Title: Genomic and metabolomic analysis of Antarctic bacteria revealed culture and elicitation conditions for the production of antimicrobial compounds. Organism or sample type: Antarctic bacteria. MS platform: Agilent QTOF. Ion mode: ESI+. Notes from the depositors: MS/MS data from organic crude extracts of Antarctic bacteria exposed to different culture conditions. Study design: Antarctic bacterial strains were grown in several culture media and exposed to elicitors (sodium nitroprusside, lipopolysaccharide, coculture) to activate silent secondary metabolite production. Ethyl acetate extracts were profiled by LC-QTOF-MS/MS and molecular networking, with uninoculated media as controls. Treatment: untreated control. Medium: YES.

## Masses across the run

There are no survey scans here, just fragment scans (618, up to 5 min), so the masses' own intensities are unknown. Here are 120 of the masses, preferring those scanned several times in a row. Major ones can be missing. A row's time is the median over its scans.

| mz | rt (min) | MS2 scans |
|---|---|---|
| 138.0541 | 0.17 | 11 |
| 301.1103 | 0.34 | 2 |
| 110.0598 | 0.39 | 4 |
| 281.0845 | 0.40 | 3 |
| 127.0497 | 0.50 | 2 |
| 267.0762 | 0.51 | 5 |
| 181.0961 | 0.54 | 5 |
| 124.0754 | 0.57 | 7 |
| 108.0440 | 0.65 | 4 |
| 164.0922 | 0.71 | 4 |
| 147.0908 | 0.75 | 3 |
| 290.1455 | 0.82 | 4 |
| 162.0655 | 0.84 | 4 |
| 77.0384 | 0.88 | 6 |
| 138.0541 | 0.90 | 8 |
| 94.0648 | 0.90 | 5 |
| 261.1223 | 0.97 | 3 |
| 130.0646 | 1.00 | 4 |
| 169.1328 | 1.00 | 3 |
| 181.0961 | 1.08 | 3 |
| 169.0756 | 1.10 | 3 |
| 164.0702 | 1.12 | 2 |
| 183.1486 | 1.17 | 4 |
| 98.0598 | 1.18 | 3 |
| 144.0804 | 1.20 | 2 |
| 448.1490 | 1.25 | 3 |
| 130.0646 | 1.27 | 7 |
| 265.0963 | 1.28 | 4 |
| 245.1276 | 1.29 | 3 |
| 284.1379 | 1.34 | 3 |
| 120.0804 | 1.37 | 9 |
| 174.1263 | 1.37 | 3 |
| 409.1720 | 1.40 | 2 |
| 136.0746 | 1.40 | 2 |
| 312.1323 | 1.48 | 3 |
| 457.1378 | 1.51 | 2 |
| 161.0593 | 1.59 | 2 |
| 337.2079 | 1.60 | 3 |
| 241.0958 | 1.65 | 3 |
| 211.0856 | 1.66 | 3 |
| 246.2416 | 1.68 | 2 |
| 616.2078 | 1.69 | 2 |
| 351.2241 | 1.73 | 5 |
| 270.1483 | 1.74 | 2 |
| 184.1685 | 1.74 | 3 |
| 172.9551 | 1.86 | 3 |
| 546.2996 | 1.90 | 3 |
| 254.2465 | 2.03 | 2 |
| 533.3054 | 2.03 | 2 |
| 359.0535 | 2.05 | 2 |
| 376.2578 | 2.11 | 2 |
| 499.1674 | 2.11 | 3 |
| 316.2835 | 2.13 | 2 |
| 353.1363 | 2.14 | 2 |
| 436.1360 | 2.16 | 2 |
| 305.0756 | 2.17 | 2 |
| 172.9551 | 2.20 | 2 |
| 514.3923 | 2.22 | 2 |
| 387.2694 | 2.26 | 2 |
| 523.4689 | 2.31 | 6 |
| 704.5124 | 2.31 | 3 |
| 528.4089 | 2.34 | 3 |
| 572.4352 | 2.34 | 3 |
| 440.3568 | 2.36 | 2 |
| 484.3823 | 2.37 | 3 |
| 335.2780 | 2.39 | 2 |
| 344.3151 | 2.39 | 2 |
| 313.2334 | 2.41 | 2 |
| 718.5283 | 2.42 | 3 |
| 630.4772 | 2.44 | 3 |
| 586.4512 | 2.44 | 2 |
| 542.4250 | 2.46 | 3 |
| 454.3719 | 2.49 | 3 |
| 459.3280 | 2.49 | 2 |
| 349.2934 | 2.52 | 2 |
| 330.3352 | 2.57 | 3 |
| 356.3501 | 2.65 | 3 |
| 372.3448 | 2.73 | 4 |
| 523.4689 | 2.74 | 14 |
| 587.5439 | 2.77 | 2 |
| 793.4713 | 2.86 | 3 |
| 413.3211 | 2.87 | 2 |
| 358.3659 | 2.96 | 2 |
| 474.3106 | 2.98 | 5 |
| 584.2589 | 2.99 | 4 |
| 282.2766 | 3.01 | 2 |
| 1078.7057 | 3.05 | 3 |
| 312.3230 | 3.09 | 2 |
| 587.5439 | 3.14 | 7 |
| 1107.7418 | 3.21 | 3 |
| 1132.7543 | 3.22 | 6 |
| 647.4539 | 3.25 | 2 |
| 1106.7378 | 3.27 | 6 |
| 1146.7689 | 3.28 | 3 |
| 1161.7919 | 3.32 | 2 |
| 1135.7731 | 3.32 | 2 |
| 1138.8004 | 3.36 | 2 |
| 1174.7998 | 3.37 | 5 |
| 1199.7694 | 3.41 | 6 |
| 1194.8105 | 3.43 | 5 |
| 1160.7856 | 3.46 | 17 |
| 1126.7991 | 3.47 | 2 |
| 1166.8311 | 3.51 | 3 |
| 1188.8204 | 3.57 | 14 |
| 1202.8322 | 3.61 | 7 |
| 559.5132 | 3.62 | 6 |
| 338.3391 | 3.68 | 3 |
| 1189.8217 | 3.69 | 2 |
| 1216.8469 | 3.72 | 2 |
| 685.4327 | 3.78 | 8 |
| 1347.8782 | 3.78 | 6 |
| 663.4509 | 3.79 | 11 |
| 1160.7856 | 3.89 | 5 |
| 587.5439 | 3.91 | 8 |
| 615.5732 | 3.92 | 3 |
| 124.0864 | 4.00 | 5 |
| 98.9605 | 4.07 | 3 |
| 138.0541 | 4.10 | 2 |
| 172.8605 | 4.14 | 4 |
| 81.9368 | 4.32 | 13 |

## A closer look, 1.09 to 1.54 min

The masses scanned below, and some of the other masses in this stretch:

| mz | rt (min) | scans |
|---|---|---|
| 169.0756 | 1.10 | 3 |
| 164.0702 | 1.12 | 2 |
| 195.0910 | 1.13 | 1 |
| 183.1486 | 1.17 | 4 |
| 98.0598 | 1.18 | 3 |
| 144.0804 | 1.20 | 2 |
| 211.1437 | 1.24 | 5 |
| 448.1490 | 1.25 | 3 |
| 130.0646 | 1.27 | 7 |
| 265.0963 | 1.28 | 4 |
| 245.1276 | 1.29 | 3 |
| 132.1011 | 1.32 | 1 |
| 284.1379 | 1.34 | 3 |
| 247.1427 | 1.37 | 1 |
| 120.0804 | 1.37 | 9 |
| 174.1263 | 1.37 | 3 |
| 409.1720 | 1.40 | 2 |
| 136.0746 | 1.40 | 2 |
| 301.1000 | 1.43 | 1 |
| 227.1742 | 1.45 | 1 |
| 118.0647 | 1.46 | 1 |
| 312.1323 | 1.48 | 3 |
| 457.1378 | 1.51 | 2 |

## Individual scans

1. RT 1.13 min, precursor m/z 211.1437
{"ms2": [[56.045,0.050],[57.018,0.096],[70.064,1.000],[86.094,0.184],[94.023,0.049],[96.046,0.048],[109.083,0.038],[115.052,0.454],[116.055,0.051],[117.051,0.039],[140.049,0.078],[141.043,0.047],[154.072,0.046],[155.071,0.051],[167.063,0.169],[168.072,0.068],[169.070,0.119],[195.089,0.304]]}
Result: Ion C11H19N2O2+, likely [M+H]+ of C11H18N2O2; structure open. Much of the strong signal is not assigned to this ion.

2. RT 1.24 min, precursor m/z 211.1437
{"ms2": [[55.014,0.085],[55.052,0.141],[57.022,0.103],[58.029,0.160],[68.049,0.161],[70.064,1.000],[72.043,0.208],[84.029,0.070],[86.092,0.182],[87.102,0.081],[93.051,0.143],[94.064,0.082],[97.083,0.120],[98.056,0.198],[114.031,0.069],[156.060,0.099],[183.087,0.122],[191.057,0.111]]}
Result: Ion C11H19N2O2+, likely [M+H]+ of C11H18N2O2; structure open. Likely class: Carboxylic acids and derivatives.
Candidates for C11H18N2O2 [M+H]+, with the chance of each:
- Cyclo(proline-leucine), CC(C)CC1NC(=O)C2CCCN2C1=O (0.34)
- not listed (0.66)

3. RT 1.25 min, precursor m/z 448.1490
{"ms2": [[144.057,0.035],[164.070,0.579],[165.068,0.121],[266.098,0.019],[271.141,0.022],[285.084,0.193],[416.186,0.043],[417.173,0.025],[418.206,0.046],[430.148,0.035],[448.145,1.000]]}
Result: Tentative formulas, best first: C22H27NO7P+ 0.36.

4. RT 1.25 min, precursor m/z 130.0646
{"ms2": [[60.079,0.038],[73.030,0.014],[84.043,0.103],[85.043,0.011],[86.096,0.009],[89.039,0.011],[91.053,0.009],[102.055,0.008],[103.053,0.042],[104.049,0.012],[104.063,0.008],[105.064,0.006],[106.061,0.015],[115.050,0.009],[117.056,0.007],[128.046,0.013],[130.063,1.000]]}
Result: Best ion formula, uncertain: C9H8N+.

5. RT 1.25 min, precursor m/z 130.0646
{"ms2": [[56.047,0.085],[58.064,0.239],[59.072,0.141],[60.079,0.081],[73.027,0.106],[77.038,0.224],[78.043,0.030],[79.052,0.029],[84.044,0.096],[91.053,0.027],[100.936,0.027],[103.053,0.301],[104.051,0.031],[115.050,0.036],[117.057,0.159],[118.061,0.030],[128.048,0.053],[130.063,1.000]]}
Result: Ion C9H8N+, likely [M+H]+ of C9H7N; structure open.

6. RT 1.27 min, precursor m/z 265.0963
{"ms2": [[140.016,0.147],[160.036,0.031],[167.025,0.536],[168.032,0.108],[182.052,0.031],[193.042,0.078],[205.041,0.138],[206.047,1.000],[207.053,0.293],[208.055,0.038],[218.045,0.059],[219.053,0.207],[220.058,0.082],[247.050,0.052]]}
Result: [M+H]+ of C16H12N2O2; best candidate, uncertain: Perlolyrine, OCc1ccc(-c2nccc3c2[nH]c2ccccc23)o1. A better scan would help confirm this.
Candidates for C16H12N2O2 [M+H]+, with the chance of each:
- Perlolyrine, OCc1ccc(-c2nccc3c2[nH]c2ccccc23)o1 (0.69)
- not listed (0.31)

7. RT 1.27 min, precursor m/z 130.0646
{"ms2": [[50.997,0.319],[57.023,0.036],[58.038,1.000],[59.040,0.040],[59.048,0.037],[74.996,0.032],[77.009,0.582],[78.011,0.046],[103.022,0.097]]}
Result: Ion formula C9H8N+; adduct and structure open. A better scan would help confirm this. Much of the strong signal is not assigned to this ion.

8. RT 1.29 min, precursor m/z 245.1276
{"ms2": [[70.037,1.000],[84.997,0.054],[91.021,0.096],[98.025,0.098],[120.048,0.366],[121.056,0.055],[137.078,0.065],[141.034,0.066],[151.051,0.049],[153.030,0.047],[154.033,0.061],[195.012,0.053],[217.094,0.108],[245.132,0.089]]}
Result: Best ion formula, uncertain: C14H17N2O2+. A better scan would help confirm this.

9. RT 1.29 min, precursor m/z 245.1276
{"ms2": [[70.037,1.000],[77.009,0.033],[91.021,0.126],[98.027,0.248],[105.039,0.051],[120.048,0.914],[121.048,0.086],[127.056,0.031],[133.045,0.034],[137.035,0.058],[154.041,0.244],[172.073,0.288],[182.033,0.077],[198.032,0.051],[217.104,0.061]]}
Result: Best ion formula, uncertain: C14H17N2O2+. A better scan would help confirm this. Much of the strong signal is not assigned to this ion.

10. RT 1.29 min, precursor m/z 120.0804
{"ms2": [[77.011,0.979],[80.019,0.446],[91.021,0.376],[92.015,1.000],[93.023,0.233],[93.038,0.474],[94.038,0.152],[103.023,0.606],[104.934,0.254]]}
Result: Best ion formula, uncertain: C8H10N+. A better scan would help confirm this.

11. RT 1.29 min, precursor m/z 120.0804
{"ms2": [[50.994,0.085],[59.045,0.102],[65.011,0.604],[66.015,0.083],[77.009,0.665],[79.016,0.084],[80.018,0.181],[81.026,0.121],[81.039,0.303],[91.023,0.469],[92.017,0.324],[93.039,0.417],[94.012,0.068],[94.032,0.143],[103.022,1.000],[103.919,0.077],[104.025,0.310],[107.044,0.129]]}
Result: Best ion formula, uncertain: C8H10N+. A better scan would help confirm this. Much of the strong signal is not assigned to this ion.

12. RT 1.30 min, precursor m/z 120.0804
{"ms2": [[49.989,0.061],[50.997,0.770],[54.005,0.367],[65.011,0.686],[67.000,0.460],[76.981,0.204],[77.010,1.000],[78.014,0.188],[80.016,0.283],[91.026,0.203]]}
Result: Best ion formula, uncertain: C8H10N+. A better scan would help confirm this. Much of the strong signal is not assigned to this ion.

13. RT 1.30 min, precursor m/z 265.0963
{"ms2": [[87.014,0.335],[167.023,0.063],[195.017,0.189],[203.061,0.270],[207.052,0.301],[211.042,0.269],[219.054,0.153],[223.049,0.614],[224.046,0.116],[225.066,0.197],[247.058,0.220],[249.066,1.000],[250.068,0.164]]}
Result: Ion C16H13N2O2+, likely [M+H]+ of C16H12N2O2; structure open. A better scan would help confirm this.
Candidates for C16H12N2O2 [M+H]+, with the chance of each:
- Perlolyrine, OCc1ccc(-c2nccc3c2[nH]c2ccccc23)o1 (0.14)
- not listed (0.86)

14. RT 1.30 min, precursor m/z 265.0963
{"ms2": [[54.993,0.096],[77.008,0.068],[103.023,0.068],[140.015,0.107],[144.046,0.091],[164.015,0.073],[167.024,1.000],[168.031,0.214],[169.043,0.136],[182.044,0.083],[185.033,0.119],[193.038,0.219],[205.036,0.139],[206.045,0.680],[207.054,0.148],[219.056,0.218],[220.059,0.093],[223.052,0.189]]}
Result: [M+H]+ of C16H12N2O2; best candidate, uncertain: Perlolyrine, OCc1ccc(-c2nccc3c2[nH]c2ccccc23)o1. A better scan would help confirm this.
Candidates for C16H12N2O2 [M+H]+, with the chance of each:
- Perlolyrine, OCc1ccc(-c2nccc3c2[nH]c2ccccc23)o1 (0.69)
- not listed (0.31)

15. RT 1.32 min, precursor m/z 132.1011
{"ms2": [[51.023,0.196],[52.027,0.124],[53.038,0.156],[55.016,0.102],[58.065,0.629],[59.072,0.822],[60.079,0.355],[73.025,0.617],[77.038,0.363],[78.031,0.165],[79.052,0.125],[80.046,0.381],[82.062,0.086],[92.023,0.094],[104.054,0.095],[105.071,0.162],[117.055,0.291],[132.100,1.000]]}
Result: Ion C6H14NO2+, likely [M+H]+ of C6H13NO2; structure open.

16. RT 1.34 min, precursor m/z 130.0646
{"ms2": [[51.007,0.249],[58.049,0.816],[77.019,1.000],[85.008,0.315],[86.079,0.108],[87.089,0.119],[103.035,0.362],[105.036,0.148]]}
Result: Ion formula C9H8N+; adduct and structure open. A better scan would help confirm this.

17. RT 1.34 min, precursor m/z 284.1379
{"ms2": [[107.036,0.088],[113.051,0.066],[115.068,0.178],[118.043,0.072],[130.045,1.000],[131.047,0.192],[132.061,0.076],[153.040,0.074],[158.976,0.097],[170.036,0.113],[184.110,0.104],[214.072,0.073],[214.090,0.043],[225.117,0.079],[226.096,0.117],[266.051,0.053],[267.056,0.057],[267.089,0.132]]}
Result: Ion formula C16H18N3O2+; adduct and structure open. A better scan would help confirm this.

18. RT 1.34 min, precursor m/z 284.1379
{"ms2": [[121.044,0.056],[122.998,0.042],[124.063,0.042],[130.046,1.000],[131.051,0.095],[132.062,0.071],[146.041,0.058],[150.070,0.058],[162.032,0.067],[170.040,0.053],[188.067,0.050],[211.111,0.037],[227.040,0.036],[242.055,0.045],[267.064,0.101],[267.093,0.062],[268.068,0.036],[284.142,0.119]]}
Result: Ion formula C16H18N3O2+; adduct and structure open. A better scan would help confirm this. Much of the strong signal is not assigned to this ion.

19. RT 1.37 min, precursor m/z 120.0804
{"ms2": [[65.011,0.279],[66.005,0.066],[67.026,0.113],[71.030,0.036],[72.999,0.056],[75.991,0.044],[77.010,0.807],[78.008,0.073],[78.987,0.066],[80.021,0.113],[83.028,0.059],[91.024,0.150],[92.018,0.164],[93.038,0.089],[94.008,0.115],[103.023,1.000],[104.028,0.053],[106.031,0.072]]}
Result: Best ion formula, uncertain: C8H10N+. A better scan would help confirm this. Much of the strong signal is not assigned to this ion.

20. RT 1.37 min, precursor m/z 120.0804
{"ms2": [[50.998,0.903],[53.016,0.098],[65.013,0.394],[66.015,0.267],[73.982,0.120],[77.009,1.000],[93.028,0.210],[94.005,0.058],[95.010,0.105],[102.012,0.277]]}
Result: Best ion formula, uncertain: C8H10N+. A better scan would help confirm this. Much of the strong signal is not assigned to this ion.

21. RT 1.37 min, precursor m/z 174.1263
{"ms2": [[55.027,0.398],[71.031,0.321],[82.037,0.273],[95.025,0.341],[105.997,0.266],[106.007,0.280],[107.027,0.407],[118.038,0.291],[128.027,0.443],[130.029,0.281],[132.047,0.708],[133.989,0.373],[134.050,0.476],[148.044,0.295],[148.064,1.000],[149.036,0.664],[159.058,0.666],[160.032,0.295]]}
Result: Best ion formula, uncertain: C12H16N+. A better scan would help confirm this. Much of the strong signal is not assigned to this ion.

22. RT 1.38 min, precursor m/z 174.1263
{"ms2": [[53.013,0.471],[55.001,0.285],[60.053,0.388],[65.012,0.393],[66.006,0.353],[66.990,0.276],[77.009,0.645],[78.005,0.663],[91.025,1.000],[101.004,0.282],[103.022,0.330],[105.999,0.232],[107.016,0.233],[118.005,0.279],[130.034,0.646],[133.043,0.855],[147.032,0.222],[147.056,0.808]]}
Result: Best ion formula, uncertain: C12H16N+. A better scan would help confirm this. Much of the strong signal is not assigned to this ion.

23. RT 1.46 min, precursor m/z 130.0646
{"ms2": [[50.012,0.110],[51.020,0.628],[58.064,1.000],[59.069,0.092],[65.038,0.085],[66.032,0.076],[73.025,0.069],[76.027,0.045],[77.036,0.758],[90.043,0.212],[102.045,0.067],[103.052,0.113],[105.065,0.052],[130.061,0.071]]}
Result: Ion formula C9H8N+; adduct and structure open. A better scan would help confirm this. Much of the strong signal is not assigned to this ion.

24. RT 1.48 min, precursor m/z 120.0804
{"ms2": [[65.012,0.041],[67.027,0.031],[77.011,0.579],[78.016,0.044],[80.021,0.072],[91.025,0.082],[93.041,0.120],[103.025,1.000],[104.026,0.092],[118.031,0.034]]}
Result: Best ion formula, uncertain: C8H10N+. Much of the strong signal is not assigned to this ion.

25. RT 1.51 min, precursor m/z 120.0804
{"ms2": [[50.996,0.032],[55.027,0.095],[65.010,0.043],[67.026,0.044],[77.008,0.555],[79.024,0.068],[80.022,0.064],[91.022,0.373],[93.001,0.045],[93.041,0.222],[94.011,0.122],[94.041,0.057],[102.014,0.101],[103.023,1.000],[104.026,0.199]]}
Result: Best ion formula, uncertain: C8H10N+. Much of the strong signal is not assigned to this ion.

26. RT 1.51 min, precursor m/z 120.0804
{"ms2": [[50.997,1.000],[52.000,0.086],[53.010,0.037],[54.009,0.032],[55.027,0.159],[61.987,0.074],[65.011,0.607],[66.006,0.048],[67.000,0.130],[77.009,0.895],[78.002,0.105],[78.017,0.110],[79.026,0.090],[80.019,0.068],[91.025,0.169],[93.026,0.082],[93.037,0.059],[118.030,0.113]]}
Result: Best ion formula, uncertain: C8H10N+. A better scan would help confirm this. Much of the strong signal is not assigned to this ion.

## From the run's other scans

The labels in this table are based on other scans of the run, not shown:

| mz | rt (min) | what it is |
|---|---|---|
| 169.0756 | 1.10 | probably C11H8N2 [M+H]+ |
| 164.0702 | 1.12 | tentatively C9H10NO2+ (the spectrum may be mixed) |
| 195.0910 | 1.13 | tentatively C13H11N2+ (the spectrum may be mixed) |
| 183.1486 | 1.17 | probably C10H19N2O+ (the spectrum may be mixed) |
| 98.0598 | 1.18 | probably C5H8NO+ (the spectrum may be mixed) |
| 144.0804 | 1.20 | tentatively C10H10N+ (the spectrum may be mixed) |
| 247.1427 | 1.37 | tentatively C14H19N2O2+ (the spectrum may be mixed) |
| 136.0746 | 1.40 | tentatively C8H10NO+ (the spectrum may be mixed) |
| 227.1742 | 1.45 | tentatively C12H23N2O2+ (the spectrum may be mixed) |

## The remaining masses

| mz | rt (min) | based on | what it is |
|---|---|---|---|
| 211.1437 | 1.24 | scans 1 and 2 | probably C11H18N2O2 [M+H]+ (the spectrum may be mixed) |
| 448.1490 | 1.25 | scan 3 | unknown |
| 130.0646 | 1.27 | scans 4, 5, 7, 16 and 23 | probably C9H7N [M+H]+ |
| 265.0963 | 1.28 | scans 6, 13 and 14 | tentatively Perlolyrine, C16H12N2O2 [M+H]+ |
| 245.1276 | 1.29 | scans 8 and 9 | tentatively C14H17N2O2+ |
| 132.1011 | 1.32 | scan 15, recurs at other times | probably C6H13NO2 [M+H]+ (perhaps background, or a peak's tail) |
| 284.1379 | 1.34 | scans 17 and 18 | probably C16H18N3O2+ |
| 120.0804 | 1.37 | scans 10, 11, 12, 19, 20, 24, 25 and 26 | tentatively C8H10N+ |
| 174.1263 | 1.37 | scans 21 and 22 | tentatively C12H16N+ (the spectrum may be mixed) |
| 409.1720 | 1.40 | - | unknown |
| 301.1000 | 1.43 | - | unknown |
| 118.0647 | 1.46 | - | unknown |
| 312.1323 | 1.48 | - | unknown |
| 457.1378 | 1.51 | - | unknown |